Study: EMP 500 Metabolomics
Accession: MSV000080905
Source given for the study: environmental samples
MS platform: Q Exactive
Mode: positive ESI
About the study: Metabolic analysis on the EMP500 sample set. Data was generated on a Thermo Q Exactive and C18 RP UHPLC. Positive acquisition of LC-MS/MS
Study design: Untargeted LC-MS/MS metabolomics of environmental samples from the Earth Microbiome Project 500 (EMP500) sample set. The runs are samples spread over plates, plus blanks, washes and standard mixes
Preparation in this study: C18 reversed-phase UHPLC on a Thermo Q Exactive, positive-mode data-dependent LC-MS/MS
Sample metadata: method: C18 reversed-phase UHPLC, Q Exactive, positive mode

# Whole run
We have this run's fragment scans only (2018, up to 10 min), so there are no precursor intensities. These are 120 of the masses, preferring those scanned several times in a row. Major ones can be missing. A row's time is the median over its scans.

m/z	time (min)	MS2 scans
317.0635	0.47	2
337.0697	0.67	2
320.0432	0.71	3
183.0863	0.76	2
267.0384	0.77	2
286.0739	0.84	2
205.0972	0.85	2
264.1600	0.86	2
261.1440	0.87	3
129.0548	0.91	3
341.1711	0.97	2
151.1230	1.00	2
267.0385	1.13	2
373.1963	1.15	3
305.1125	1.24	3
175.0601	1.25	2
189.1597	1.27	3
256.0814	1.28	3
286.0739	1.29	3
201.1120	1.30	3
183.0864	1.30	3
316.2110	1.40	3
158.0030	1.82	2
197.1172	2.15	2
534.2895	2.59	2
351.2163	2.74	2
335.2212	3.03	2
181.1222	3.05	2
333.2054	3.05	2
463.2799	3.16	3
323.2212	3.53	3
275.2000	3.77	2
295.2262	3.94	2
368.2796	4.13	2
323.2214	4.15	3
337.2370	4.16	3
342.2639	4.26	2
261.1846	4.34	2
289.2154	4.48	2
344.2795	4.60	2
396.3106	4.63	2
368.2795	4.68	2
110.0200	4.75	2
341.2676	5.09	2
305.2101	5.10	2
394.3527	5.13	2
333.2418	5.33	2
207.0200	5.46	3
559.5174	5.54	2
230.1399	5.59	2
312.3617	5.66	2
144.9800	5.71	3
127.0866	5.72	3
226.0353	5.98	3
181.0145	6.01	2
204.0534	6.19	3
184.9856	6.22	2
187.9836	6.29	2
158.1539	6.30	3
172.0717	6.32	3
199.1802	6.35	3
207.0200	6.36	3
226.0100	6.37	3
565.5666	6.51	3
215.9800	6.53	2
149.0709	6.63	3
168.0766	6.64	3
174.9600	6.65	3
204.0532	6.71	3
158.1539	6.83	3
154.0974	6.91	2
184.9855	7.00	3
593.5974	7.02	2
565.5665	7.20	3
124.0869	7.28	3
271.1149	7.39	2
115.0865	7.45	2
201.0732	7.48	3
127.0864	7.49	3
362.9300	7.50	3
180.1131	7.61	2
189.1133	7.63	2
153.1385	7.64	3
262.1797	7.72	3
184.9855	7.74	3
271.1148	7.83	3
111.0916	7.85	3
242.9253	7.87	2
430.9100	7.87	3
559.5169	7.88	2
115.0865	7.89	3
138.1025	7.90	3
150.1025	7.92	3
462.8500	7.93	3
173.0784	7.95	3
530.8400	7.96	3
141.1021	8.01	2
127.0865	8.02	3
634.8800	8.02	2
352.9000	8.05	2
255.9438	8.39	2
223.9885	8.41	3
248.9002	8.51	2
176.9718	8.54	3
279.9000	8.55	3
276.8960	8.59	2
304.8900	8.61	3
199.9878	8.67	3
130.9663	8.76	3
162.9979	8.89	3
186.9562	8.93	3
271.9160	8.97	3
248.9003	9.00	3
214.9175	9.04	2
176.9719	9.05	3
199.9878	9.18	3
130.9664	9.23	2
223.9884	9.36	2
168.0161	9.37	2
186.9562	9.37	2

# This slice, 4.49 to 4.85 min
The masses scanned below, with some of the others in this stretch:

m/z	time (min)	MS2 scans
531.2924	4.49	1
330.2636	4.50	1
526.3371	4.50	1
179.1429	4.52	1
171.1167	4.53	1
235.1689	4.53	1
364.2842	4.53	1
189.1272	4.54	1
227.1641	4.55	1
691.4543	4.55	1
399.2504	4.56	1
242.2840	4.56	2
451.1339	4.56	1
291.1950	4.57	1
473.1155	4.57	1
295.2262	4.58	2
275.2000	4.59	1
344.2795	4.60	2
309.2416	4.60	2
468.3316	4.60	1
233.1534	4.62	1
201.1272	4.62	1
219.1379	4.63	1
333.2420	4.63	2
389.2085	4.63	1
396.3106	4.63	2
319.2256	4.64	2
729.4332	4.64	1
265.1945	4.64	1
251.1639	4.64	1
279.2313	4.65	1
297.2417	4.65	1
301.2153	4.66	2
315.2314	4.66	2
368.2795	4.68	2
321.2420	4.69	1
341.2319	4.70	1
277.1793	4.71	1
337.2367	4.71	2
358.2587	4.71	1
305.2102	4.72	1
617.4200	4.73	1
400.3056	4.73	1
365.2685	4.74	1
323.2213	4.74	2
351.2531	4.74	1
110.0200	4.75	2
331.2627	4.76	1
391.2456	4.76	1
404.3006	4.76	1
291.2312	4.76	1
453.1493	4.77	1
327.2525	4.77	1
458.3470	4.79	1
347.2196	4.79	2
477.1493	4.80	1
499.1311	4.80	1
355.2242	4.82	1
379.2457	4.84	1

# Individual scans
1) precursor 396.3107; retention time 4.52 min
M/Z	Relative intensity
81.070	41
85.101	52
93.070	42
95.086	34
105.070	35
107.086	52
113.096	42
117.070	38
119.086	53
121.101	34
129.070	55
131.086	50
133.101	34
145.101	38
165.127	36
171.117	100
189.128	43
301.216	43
Tentative composition C23H42NO4+. Confidence 0.88.
Assigned peaks:
- 81.070 C6H9+
- 85.101 C6H13+
- 93.070 C7H9+
- 95.086 C7H11+
- 105.070 C8H9+
- 107.086 C8H11+
- 113.096 C7H13O+
- 117.070 C9H9+
- 119.086 C9H11+
- 121.101 C9H13+
- 129.070 C10H9+
- 131.086 C10H11+
- 133.101 C10H13+
- 145.101 C11H13+
- 165.127 C11H17O+
- 171.117 C13H15+
- 189.128 C13H17O+
- 301.216 C20H29O2+
Possible structures for C23H38O4 [M+NH4]+ (probability):
- 0.07 CCCCCC(O)C=CC1C=CC(=O)C1CCCCCCC(=O)OC(C)C
- 0.05 Meteneprost, C=C1CC(O)C(C=CC(O)C(C)(C)CCCC)C1CC=CCCCC(=O)O
- 0.88 something else

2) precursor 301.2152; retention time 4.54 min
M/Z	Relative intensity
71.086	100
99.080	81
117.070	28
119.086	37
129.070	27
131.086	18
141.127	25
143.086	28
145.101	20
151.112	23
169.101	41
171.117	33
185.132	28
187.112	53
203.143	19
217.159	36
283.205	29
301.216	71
Ion formula C20H29O2+; adduct and structure open. Confidence 0.99.
Assigned peaks:
- 71.086 C5H11+
- 99.080 C6H11O+
- 117.070 C9H9+
- 119.086 C9H11+
- 129.070 C10H9+
- 131.086 C10H11+
- 141.127 C9H17O+
- 143.086 C11H11+
- 145.101 C11H13+
- 151.112 C10H15O+
- 169.101 C13H13+
- 171.117 C13H15+
- 185.132 C14H17+
- 187.112 C13H15O+
- 203.143 C14H19O+ (loss of C6H10O)
- 217.159 C15H21O+ (loss of C5H8O)
- 283.205 C20H27O+ (loss of H2O)
- 301.216 precursor

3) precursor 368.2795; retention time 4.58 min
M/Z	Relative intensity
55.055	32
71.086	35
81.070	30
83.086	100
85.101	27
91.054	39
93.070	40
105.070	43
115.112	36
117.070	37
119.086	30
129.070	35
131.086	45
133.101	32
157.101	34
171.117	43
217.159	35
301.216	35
Ion C21H38NO4+, likely [M+NH4]+ of C21H34O4; structure open. Confidence 0.82.
Assigned peaks:
- 55.055 C4H7+
- 71.086 C5H11+
- 81.070 C6H9+
- 83.086 C6H11+
- 85.101 C6H13+
- 91.054 C7H7+
- 93.070 C7H9+
- 105.070 C8H9+
- 115.112 C7H15O+
- 117.070 C9H9+
- 119.086 C9H11+
- 129.070 C10H9+
- 131.086 C10H11+
- 133.101 C10H13+
- 157.101 C12H13+
- 171.117 C13H15+
- 301.216 C20H29O2+

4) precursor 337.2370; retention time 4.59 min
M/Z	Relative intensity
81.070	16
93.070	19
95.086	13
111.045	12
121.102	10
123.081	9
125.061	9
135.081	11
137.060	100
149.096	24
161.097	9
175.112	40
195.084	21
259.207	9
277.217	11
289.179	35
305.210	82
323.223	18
Ion formula C20H33O4+; adduct and structure open. Confidence 1.00.
Assigned peaks:
- 81.070 C6H9+
- 93.070 C7H9+
- 95.086 C7H11+
- 111.045 C6H7O2+
- 121.102 C9H13+
- 123.081 C8H11O+
- 125.061 C7H9O2+
- 135.081 C9H11O+
- 137.060 C8H9O2+
- 149.096 C10H13O+
- 161.097 C11H13O+
- 175.112 C12H15O+
- 259.207 C18H27O+ (loss of C2H6O3)
- 277.217 C18H29O2+ (loss of C2H4O2)
- 289.179 C18H25O3+
- 305.210 C19H29O3+ (loss of CH4O)
- 323.223 C19H31O4+ (loss of CH2)

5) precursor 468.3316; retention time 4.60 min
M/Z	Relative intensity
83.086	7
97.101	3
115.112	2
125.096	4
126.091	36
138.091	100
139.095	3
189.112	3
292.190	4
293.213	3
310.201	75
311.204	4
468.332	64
Tentative composition C26H46NO6+. A better scan would help confirm this. Confidence 0.83.
Assigned peaks:
- 83.086 C6H11+
- 125.096 C8H13O+
- 292.190 C17H26NO3+
- 310.201 C17H28NO4+
- 468.332 precursor

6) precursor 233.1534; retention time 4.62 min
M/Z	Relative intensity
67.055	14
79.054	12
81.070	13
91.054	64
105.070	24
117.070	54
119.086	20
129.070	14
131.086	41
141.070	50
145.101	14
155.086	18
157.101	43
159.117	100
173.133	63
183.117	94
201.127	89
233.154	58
Ion formula C15H21O2+; adduct and structure open. Confidence 1.00.
Assigned peaks:
- 67.055 C5H7+
- 79.054 C6H7+
- 81.070 C6H9+
- 91.054 C7H7+
- 105.070 C8H9+
- 117.070 C9H9+
- 119.086 C9H11+
- 129.070 C10H9+
- 131.086 C10H11+
- 145.101 C11H13+ (loss of C4H8O2)
- 155.086 C12H11+
- 157.101 C12H13+ (loss of C3H8O2)
- 159.117 C12H15+ (loss of C3H6O2)
- 173.133 C13H17+ (loss of C2H4O2)
- 183.117 C14H15+
- 201.127 C14H17O+ (loss of CH4O)
- 233.154 precursor

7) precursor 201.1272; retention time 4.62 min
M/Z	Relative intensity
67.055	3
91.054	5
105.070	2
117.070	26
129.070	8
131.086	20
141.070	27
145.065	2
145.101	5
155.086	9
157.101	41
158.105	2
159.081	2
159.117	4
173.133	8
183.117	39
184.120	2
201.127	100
Ion formula C14H17O+; adduct and structure open. Confidence 1.00.
Assigned peaks:
- 67.055 C5H7+
- 91.054 C7H7+
- 105.070 C8H9+ (loss of C6H8O)
- 117.070 C9H9+ (loss of C5H8O)
- 129.070 C10H9+ (loss of C4H8O)
- 131.086 C10H11+ (loss of C4H6O)
- 141.070 C11H9+ (loss of C3H8O)
- 145.065 C10H9O+ (loss of C4H8)
- 145.101 C11H13+ (loss of C3H4O)
- 155.086 C12H11+ (loss of C2H6O)
- 157.101 C12H13+ (loss of C2H4O)
- 159.081 C11H11O+ (loss of C3H6)
- 159.117 C12H15+ (loss of C2H2O)
- 173.133 C13H17+ (loss of CO)
- 183.117 C14H15+ (loss of H2O)
- 201.127 precursor

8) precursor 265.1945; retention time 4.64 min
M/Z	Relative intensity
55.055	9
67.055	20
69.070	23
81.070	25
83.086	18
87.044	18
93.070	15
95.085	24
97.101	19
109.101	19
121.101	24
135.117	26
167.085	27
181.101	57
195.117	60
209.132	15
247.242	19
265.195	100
Ion formula C20H25+; adduct and structure open. Confidence 1.00.
Assigned peaks:
- 55.055 C4H7+
- 67.055 C5H7+
- 69.070 C5H9+
- 81.070 C6H9+
- 83.086 C6H11+
- 93.070 C7H9+
- 95.085 C7H11+
- 97.101 C7H13+
- 109.101 C8H13+
- 121.101 C9H13+
- 135.117 C10H15+
- 167.085 C13H11+ (loss of C7H14)
- 181.101 C14H13+ (loss of C6H12)
- 195.117 C15H15+ (loss of C5H10)
- 209.132 C16H17+ (loss of C4H8)
- 265.195 precursor

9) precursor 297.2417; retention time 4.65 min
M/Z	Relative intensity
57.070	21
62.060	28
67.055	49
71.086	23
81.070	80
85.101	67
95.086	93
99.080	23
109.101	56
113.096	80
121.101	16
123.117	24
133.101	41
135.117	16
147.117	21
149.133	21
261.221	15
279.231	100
Ion formula C18H33O3+; adduct and structure open. Confidence 1.00.
Assigned peaks:
- 57.070 C4H9+
- 67.055 C5H7+
- 71.086 C5H11+
- 81.070 C6H9+
- 85.101 C6H13+
- 95.086 C7H11+
- 99.080 C6H11O+
- 109.101 C8H13+
- 113.096 C7H13O+
- 121.101 C9H13+
- 123.117 C9H15+
- 133.101 C10H13+
- 135.117 C10H15+
- 147.117 C11H15+
- 149.133 C11H17+
- 261.221 C18H29O+ (loss of 2 H2O)
- 279.231 C18H31O2+ (loss of H2O)

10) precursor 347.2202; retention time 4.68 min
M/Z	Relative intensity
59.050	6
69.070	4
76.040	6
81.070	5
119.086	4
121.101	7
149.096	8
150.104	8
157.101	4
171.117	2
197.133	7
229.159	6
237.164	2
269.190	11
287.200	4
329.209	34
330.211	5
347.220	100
Tentative composition C21H31O4+. Confidence 0.86.
Assigned peaks:
- 59.050 C3H7O+
- 69.070 C5H9+
- 81.070 C6H9+
- 119.086 C9H11+
- 121.101 C9H13+
- 149.096 C10H13O+
- 150.104 C10H14O+•
- 157.101 C12H13+
- 171.117 C13H15+
- 197.133 C15H17+
- 229.159 C16H21O+
- 237.164 C18H21+
- 269.190 C19H25O+ (loss of C2H6O3)
- 287.200 C19H27O2+ (loss of C2H4O2)
- 347.220 precursor
Possible structures for C21H30O4 [M+H]+ (probability):
- 0.26 Corticosterone, CC12CCC(=O)C=C1CCC1C2C(O)CC2(C)C(C(=O)CO)CCC12
- 0.74 something else

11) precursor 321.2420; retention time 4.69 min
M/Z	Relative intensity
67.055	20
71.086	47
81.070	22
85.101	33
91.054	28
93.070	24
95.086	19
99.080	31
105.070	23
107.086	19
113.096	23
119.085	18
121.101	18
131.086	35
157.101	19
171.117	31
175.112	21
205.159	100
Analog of FA 18:3;O; mass difference +26.0157, +C2H2. Ion C20H33O3+, neutral C20H32O3. The scaffold is a hypothesis.
Assigned peaks:
- 67.055 C5H7+
- 71.086 C5H11+
- 81.070 C6H9+
- 85.101 C6H13+
- 91.054 C7H7+
- 93.070 C7H9+
- 95.086 C7H11+
- 99.080 C6H11O+
- 105.070 C8H9+
- 107.086 C8H11+
- 113.096 C7H13O+
- 119.085 C9H11+
- 121.101 C9H13+
- 131.086 C10H11+
- 157.101 C12H13+
- 171.117 C13H15+
- 175.112 C12H15O+
- 205.159 C14H21O+

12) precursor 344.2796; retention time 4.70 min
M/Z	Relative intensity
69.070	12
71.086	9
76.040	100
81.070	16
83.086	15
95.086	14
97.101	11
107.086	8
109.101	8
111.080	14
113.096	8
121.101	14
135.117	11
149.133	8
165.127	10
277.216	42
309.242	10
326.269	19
Ion formula C19H38NO4+; adduct and structure open. Confidence 1.00. Likely class: Carboxylic acids and derivatives.
Assigned peaks:
- 69.070 C5H9+
- 71.086 C5H11+
- 76.040 C2H6NO2+
- 81.070 C6H9+
- 83.086 C6H11+
- 95.086 C7H11+
- 97.101 C7H13+
- 107.086 C8H11+
- 109.101 C8H13+
- 111.080 C7H11O+
- 113.096 C7H13O+
- 121.101 C9H13+
- 135.117 C10H15+
- 149.133 C11H17+
- 165.127 C11H17O+
- 277.216 C18H29O2+
- 309.242 C19H33O3+ (loss of H2O + NH3)
- 326.269 C19H36NO3+ (loss of H2O)

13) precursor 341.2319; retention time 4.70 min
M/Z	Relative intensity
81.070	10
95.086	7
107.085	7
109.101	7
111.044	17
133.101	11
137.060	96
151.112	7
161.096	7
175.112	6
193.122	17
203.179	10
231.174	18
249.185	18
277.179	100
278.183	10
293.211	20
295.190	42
Ion C19H33O5+, likely [M+H]+ of C19H32O5; structure open. Confidence 0.95.
Assigned peaks:
- 81.070 C6H9+
- 95.086 C7H11+
- 107.085 C8H11+
- 109.101 C8H13+
- 111.044 C6H7O2+
- 133.101 C10H13+
- 137.060 C8H9O2+
- 151.112 C10H15O+
- 161.096 C11H13O+
- 175.112 C12H15O+
- 193.122 C12H17O2+
- 203.179 C15H23+
- 231.174 C16H23O+
- 249.185 C16H25O2+ (loss of C3H8O3)
- 277.179 C17H25O3+
- 293.211 C18H29O3+ (loss of CH4O2)
- 295.190 C17H27O4+ (loss of C2H6O)
Possible structures for C19H32O5 [M+H]+ (probability):
- 0.26 COC(=O)CCCCCCCCCCC1(OC)OC(=O)C(C)=C1C
- 0.03 CCOC(=O)CCCCCCCCCCC1(O)OC(=O)C(C)=C1C (in silico)
- 0.71 something else

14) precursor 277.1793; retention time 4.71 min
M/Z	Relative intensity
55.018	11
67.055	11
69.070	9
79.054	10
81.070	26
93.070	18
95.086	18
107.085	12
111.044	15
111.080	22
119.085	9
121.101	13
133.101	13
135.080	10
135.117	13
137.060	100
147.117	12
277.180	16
Ion formula C17H25O3+; adduct and structure open. Confidence 1.00.
Assigned peaks:
- 55.018 C3H3O+
- 67.055 C5H7+
- 69.070 C5H9+
- 79.054 C6H7+
- 81.070 C6H9+
- 93.070 C7H9+
- 95.086 C7H11+
- 107.085 C8H11+
- 111.044 C6H7O2+
- 111.080 C7H11O+
- 119.085 C9H11+
- 121.101 C9H13+
- 133.101 C10H13+
- 135.080 C9H11O+
- 135.117 C10H15+
- 137.060 C8H9O2+
- 147.117 C11H15+
- 277.180 precursor

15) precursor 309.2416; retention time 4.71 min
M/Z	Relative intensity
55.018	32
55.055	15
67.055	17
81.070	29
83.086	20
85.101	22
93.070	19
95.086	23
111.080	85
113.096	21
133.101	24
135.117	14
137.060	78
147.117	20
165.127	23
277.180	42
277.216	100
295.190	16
Ion formula C19H33O3+; adduct and structure open. Confidence 1.00.
Assigned peaks:
- 55.018 C3H3O+
- 55.055 C4H7+
- 67.055 C5H7+
- 81.070 C6H9+
- 83.086 C6H11+
- 85.101 C6H13+
- 93.070 C7H9+
- 95.086 C7H11+
- 111.080 C7H11O+
- 113.096 C7H13O+
- 133.101 C10H13+
- 135.117 C10H15+
- 137.060 C8H9O2+
- 147.117 C11H15+
- 165.127 C11H17O+
- 277.216 C18H29O2+ (loss of CH4O)

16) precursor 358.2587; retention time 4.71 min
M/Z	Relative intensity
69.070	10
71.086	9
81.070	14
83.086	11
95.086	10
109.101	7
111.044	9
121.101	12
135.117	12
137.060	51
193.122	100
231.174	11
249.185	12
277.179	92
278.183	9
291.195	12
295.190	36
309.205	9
Appears at about the same time as scan 13, and together they fit one molecule, C19H32O5, as [M+H]+ there and [M+NH4]+ here. The ion is then C19H36NO5+.
Assigned peaks:
- 69.070 C5H9+
- 71.086 C5H11+
- 81.070 C6H9+
- 83.086 C6H11+
- 95.086 C7H11+
- 109.101 C8H13+
- 111.044 C6H7O2+
- 121.101 C9H13+
- 135.117 C10H15+
- 137.060 C8H9O2+
- 193.122 C12H17O2+
- 231.174 C16H23O+
- 249.185 C16H25O2+
- 277.179 C17H25O3+
- 291.195 C18H27O3+
- 295.190 C17H27O4+
- 309.205 C18H29O4+
Possible structures for C19H32O5 [M+NH4]+ (probability):
- 0.34 COC(=O)CCCCCCCCCCC1(OC)OC(=O)C(C)=C1C
- 0.66 something else

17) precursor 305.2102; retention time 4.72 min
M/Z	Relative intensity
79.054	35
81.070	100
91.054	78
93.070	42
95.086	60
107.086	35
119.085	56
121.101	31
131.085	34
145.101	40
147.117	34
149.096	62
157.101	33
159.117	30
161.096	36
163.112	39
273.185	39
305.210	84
Ion formula C19H29O3+; adduct and structure open. Confidence 1.00.
Assigned peaks:
- 79.054 C6H7+
- 81.070 C6H9+
- 91.054 C7H7+
- 93.070 C7H9+
- 95.086 C7H11+
- 107.086 C8H11+
- 119.085 C9H11+
- 121.101 C9H13+
- 131.085 C10H11+
- 145.101 C11H13+
- 147.117 C11H15+
- 149.096 C10H13O+
- 157.101 C12H13+
- 159.117 C12H15+
- 161.096 C11H13O+
- 163.112 C11H15O+
- 273.185 C18H25O2+ (loss of CH4O)
- 305.210 precursor

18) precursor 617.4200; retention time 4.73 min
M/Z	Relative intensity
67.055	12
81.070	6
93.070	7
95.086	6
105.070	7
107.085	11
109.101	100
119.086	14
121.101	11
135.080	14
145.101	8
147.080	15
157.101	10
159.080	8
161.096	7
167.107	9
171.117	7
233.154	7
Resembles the [M+H]+ spectrum of Fucoxanthin (CC(=O)OC1CC(C)(C)C(=C=CC(C)=CC=CC(C)=CC=CC=C(C)C=CC=C(C)C(=O)CC23OC2(C)CC(O)CC3(C)C)C(C)(O)C1, m/z 659.4306); the precursor differs by -C2H2O. So [M+H]+ of C40H56O5. Likely change: an acetyl group removed. The link is tentative.
Assigned peaks:
- 67.055 C5H7+
- 81.070 C6H9+
- 93.070 C7H9+
- 95.086 C7H11+
- 105.070 C8H9+
- 107.085 C8H11+
- 109.101 C8H13+
- 119.086 C9H11+
- 121.101 C9H13+
- 135.080 C9H11O+
- 145.101 C11H13+
- 147.080 C10H11O+
- 157.101 C12H13+
- 159.080 C11H11O+
- 161.096 C11H13O+
- 171.117 C13H15+

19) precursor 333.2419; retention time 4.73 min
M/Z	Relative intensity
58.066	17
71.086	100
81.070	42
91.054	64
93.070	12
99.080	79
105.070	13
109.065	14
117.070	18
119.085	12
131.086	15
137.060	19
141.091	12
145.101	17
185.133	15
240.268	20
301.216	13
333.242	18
Comes out with scan 3, and the two masses fit one molecule, C21H34O4, as [M+NH4]+ there and [M+H-H2O]+ here. That would make the ion C21H33O3+.
Assigned peaks:
- 71.086 C5H11+
- 81.070 C6H9+
- 91.054 C7H7+
- 93.070 C7H9+
- 99.080 C6H11O+
- 105.070 C8H9+
- 109.065 C7H9O+
- 117.070 C9H9+
- 119.085 C9H11+
- 131.086 C10H11+
- 137.060 C8H9O2+
- 141.091 C8H13O2+
- 145.101 C11H13+
- 185.133 C14H17+
- 301.216 C20H29O2+ (loss of CH4O)
- 333.242 precursor

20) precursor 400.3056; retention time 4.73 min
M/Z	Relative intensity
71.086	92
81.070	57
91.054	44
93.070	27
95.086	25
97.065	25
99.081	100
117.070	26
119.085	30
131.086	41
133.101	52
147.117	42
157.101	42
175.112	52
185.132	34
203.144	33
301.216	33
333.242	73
Ion C22H42NO5+, likely [M+NH4]+ of C22H38O5; structure open. Confidence 0.94.
Assigned peaks:
- 71.086 C5H11+
- 81.070 C6H9+
- 91.054 C7H7+
- 93.070 C7H9+
- 95.086 C7H11+
- 97.065 C6H9O+
- 99.081 C6H11O+
- 117.070 C9H9+
- 119.085 C9H11+
- 131.086 C10H11+
- 133.101 C10H13+
- 147.117 C11H15+
- 157.101 C12H13+
- 175.112 C12H15O+
- 185.132 C14H17+
- 203.144 C14H19O+
- 301.216 C20H29O2+
- 333.242 C21H33O3+
Possible structures for C22H38O5 [M+NH4]+ (probability):
- 0.07 CCCCCC(=O)CCC1C(OC)CC(O)C1CC=CCCCC(=O)OC (in silico)
- 0.04 misoprostol, CCCCC(C)(O)CC=CC1C(O)CC(=O)C1CCCCCCC(=O)OC
- 0.89 something else

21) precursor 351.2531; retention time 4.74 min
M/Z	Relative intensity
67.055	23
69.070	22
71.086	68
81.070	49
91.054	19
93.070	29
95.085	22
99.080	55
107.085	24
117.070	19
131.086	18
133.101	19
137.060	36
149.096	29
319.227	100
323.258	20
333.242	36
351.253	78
Elutes with scan 3, and together they fit one molecule, C21H34O4, as [M+NH4]+ there and [M+H]+ here. That would make the ion C21H35O4+.
Assigned peaks:
- 67.055 C5H7+
- 69.070 C5H9+
- 71.086 C5H11+
- 81.070 C6H9+
- 91.054 C7H7+
- 93.070 C7H9+
- 95.085 C7H11+
- 99.080 C6H11O+
- 107.085 C8H11+
- 117.070 C9H9+
- 131.086 C10H11+
- 133.101 C10H13+
- 137.060 C8H9O2+
- 149.096 C10H13O+
- 319.227 C20H31O3+ (loss of CH4O)
- 323.258 C20H35O3+ (loss of CO)
- 333.242 C21H33O3+ (loss of H2O)
- 351.253 precursor

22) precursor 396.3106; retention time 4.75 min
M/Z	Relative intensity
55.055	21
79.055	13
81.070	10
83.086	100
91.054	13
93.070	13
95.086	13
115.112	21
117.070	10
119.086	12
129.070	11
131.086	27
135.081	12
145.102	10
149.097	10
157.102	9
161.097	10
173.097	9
Tentative composition C23H42NO4+. Confidence 0.88.
Assigned peaks:
- 55.055 C4H7+
- 79.055 C6H7+
- 81.070 C6H9+
- 83.086 C6H11+
- 91.054 C7H7+
- 93.070 C7H9+
- 95.086 C7H11+
- 115.112 C7H15O+
- 117.070 C9H9+
- 119.086 C9H11+
- 129.070 C10H9+
- 131.086 C10H11+
- 135.081 C9H11O+
- 145.102 C11H13+
- 149.097 C10H13O+
- 161.097 C11H13O+
- 173.097 C12H13O+

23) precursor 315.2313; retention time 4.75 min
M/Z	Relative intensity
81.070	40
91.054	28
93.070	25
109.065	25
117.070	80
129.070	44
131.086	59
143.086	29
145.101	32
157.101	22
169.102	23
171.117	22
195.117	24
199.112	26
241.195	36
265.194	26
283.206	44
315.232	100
A weak lead: FA 20:5;O methyl ester, C21H32O3, [M+H-H2O]+. Confidence 0.83.
Assigned peaks:
- 81.070 C6H9+
- 91.054 C7H7+
- 93.070 C7H9+
- 109.065 C7H9O+
- 117.070 C9H9+
- 129.070 C10H9+
- 131.086 C10H11+
- 143.086 C11H11+
- 145.101 C11H13+
- 157.101 C12H13+
- 169.102 C13H13+
- 171.117 C13H15+
- 199.112 C14H15O+
- 241.195 C18H25+ (loss of C3H6O2)
- 265.194 C20H25+
- 283.206 C20H27O+ (loss of CH4O)
- 315.232 precursor

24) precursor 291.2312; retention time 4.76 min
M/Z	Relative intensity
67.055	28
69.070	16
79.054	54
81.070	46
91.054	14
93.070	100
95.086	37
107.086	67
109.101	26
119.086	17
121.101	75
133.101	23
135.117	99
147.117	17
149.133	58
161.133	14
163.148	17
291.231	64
Ion formula C19H31O2+; adduct and structure open. Confidence 1.00. Likely class: Fatty Acyls.
Assigned peaks:
- 67.055 C5H7+
- 69.070 C5H9+
- 79.054 C6H7+
- 81.070 C6H9+
- 91.054 C7H7+
- 93.070 C7H9+
- 95.086 C7H11+
- 107.086 C8H11+
- 109.101 C8H13+
- 119.086 C9H11+
- 121.101 C9H13+
- 133.101 C10H13+
- 135.117 C10H15+
- 147.117 C11H15+
- 149.133 C11H17+
- 161.133 C12H17+
- 163.148 C12H19+
- 291.231 precursor

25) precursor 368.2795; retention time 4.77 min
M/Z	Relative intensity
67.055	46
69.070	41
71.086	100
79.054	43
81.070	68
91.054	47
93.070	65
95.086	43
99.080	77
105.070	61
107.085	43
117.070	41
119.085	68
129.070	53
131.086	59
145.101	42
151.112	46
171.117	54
Ion C21H38NO4+, likely [M+NH4]+ of C21H34O4; structure open. Confidence 0.90.
Assigned peaks:
- 67.055 C5H7+
- 69.070 C5H9+
- 71.086 C5H11+
- 79.054 C6H7+
- 81.070 C6H9+
- 91.054 C7H7+
- 93.070 C7H9+
- 95.086 C7H11+
- 99.080 C6H11O+
- 105.070 C8H9+
- 107.085 C8H11+
- 117.070 C9H9+
- 119.085 C9H11+
- 129.070 C10H9+
- 131.086 C10H11+
- 145.101 C11H13+
- 151.112 C10H15O+
- 171.117 C13H15+

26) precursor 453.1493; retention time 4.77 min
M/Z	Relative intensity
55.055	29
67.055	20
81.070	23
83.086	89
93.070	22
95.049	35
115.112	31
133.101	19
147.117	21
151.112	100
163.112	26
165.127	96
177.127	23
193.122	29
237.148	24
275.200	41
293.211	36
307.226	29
By mass alone: 147.117 C11H15+, 133.101 C10H13+, 93.070 C7H9+, 83.086 C6H11+, 81.070 C6H9+, 67.055 C5H7+, 55.055 C4H7+. No formula scored well. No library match.

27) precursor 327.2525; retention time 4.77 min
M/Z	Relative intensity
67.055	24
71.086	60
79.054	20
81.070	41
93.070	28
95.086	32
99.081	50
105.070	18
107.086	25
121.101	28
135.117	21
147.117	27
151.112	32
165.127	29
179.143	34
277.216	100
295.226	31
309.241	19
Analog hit: FA 18:1;O methyl ester | [M+H-H2O]+ | delta +31.9898 | +O2. Ion formula C19H35O4+. Treat the relationship as a lead only.
Assigned peaks:
- 67.055 C5H7+
- 71.086 C5H11+
- 79.054 C6H7+
- 81.070 C6H9+
- 93.070 C7H9+
- 95.086 C7H11+
- 105.070 C8H9+
- 107.086 C8H11+
- 121.101 C9H13+
- 135.117 C10H15+
- 147.117 C11H15+
- 151.112 C10H15O+
- 165.127 C11H17O+
- 179.143 C12H19O+
- 277.216 C18H29O2+
- 295.226 C18H31O3+ (loss of CH4O)

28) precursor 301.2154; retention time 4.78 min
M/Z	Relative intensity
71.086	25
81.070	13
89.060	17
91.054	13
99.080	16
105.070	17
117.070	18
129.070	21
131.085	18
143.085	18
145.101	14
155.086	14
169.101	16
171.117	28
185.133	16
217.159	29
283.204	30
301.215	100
Ion formula C20H29O2+; adduct and structure open. Confidence 0.99.
Assigned peaks:
- 71.086 C5H11+
- 81.070 C6H9+
- 91.054 C7H7+
- 99.080 C6H11O+
- 105.070 C8H9+
- 117.070 C9H9+
- 129.070 C10H9+
- 131.085 C10H11+
- 143.085 C11H11+
- 145.101 C11H13+
- 155.086 C12H11+
- 169.101 C13H13+
- 171.117 C13H15+
- 185.133 C14H17+
- 217.159 C15H21O+ (loss of C5H8O)
- 301.215 precursor

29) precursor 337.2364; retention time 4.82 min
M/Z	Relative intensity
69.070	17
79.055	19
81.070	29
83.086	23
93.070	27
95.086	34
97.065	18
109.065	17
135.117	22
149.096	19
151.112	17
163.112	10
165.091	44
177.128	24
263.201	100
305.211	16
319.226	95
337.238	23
Ion C20H33O4+, likely [M+H]+ of C20H32O4; structure open. Confidence 0.72.
Assigned peaks:
- 69.070 C5H9+
- 79.055 C6H7+
- 81.070 C6H9+
- 83.086 C6H11+
- 93.070 C7H9+
- 95.086 C7H11+
- 97.065 C6H9O+
- 109.065 C7H9O+
- 135.117 C10H15+
- 149.096 C10H13O+
- 151.112 C10H15O+
- 163.112 C11H15O+
- 165.091 C10H13O2+
- 177.128 C12H17O+
- 263.201 C17H27O2+ (loss of C3H6O2)
- 305.211 C19H29O3+ (loss of CH4O)
- 319.226 C20H31O3+ (loss of H2O)
- 337.238 precursor

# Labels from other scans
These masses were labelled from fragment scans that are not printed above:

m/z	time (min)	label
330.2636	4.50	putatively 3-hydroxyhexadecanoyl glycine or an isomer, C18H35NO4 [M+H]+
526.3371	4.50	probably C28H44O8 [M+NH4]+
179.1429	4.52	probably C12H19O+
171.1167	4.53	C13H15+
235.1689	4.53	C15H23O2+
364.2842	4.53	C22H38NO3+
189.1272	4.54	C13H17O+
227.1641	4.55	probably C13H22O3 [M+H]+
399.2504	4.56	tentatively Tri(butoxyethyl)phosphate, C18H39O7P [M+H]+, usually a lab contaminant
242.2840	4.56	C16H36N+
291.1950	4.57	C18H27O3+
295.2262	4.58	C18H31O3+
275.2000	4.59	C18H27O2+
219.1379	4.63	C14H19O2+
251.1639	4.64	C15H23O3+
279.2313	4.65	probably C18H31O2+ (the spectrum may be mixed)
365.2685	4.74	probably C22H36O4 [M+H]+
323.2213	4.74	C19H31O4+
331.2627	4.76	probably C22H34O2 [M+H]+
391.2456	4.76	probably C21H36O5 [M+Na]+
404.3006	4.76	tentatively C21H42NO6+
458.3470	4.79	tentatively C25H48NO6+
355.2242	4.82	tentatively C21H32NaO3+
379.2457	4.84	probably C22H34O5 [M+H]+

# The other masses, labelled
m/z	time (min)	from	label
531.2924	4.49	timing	probably [M+Na]+ of the molecule that gives 526.3371 (C28H44O8)
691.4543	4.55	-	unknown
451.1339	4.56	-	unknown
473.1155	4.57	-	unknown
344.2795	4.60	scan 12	C19H38NO4+
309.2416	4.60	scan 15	C19H33O3+
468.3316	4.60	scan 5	tentatively C26H46NO6+
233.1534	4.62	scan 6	C15H21O2+
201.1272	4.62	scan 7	C14H17O+
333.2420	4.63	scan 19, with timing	probably [M+H]+ of the molecule that gives 315.2314 (tentatively FA 20:5;O methyl ester)
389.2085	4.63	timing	probably [M+K]+ of the molecule that gives 368.2795 (C21H34O4)
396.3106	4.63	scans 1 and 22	tentatively C23H42NO4+
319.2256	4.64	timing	probably [M+H-H2O]+ of the molecule that gives 337.2367 (C20H32O4)
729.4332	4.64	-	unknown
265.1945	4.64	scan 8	C20H25+
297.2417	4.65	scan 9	C18H33O3+
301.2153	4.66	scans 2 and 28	C20H29O2+
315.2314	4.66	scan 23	tentatively FA 20:5;O methyl ester, C21H32O3 [M+H-H2O]+
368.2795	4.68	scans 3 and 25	probably C21H34O4 [M+NH4]+
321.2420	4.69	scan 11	C20H33O3+
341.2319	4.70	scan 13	probably C19H32O5 [M+H]+
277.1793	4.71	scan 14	C17H25O3+
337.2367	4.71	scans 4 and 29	probably C20H32O4 [M+H]+
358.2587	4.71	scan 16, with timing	probably [M+NH4]+ of the molecule that gives 341.2319 (C19H32O5)
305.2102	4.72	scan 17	C19H29O3+
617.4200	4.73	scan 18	probably C40H56O5 [M+H]+
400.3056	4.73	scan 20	probably C22H38O5 [M+NH4]+
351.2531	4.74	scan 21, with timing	probably [M+H]+ of the molecule that gives 368.2795 (C21H34O4)
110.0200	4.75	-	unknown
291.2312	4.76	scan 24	C19H31O2+
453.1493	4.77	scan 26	unknown
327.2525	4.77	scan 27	C19H35O4+
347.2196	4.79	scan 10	tentatively C21H31O4+
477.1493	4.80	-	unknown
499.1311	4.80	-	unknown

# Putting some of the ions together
- At 4.50 min, 2 masses probably come from one molecule, C28H44O8: 526.3371 [M+NH4]+ and 531.2924 [M+Na]+.
- At 4.66 min, 2 masses probably come from one molecule, tentatively FA 20:5;O methyl ester (C21H32O3): 315.2314 [M+H-H2O]+ and 333.2420 [M+H]+.
- At 4.68 min, 3 masses probably come from one molecule, C21H34O4: 368.2795 [M+NH4]+, 351.2531 [M+H]+ and 389.2085 [M+K]+.
- At 4.70 min, 2 masses probably come from one molecule, C19H32O5: 341.2319 [M+H]+ and 358.2587 [M+NH4]+.
- At 4.71 min, 2 masses probably come from one molecule, C20H32O4: 337.2367 [M+H]+ and 319.2256 [M+H-H2O]+.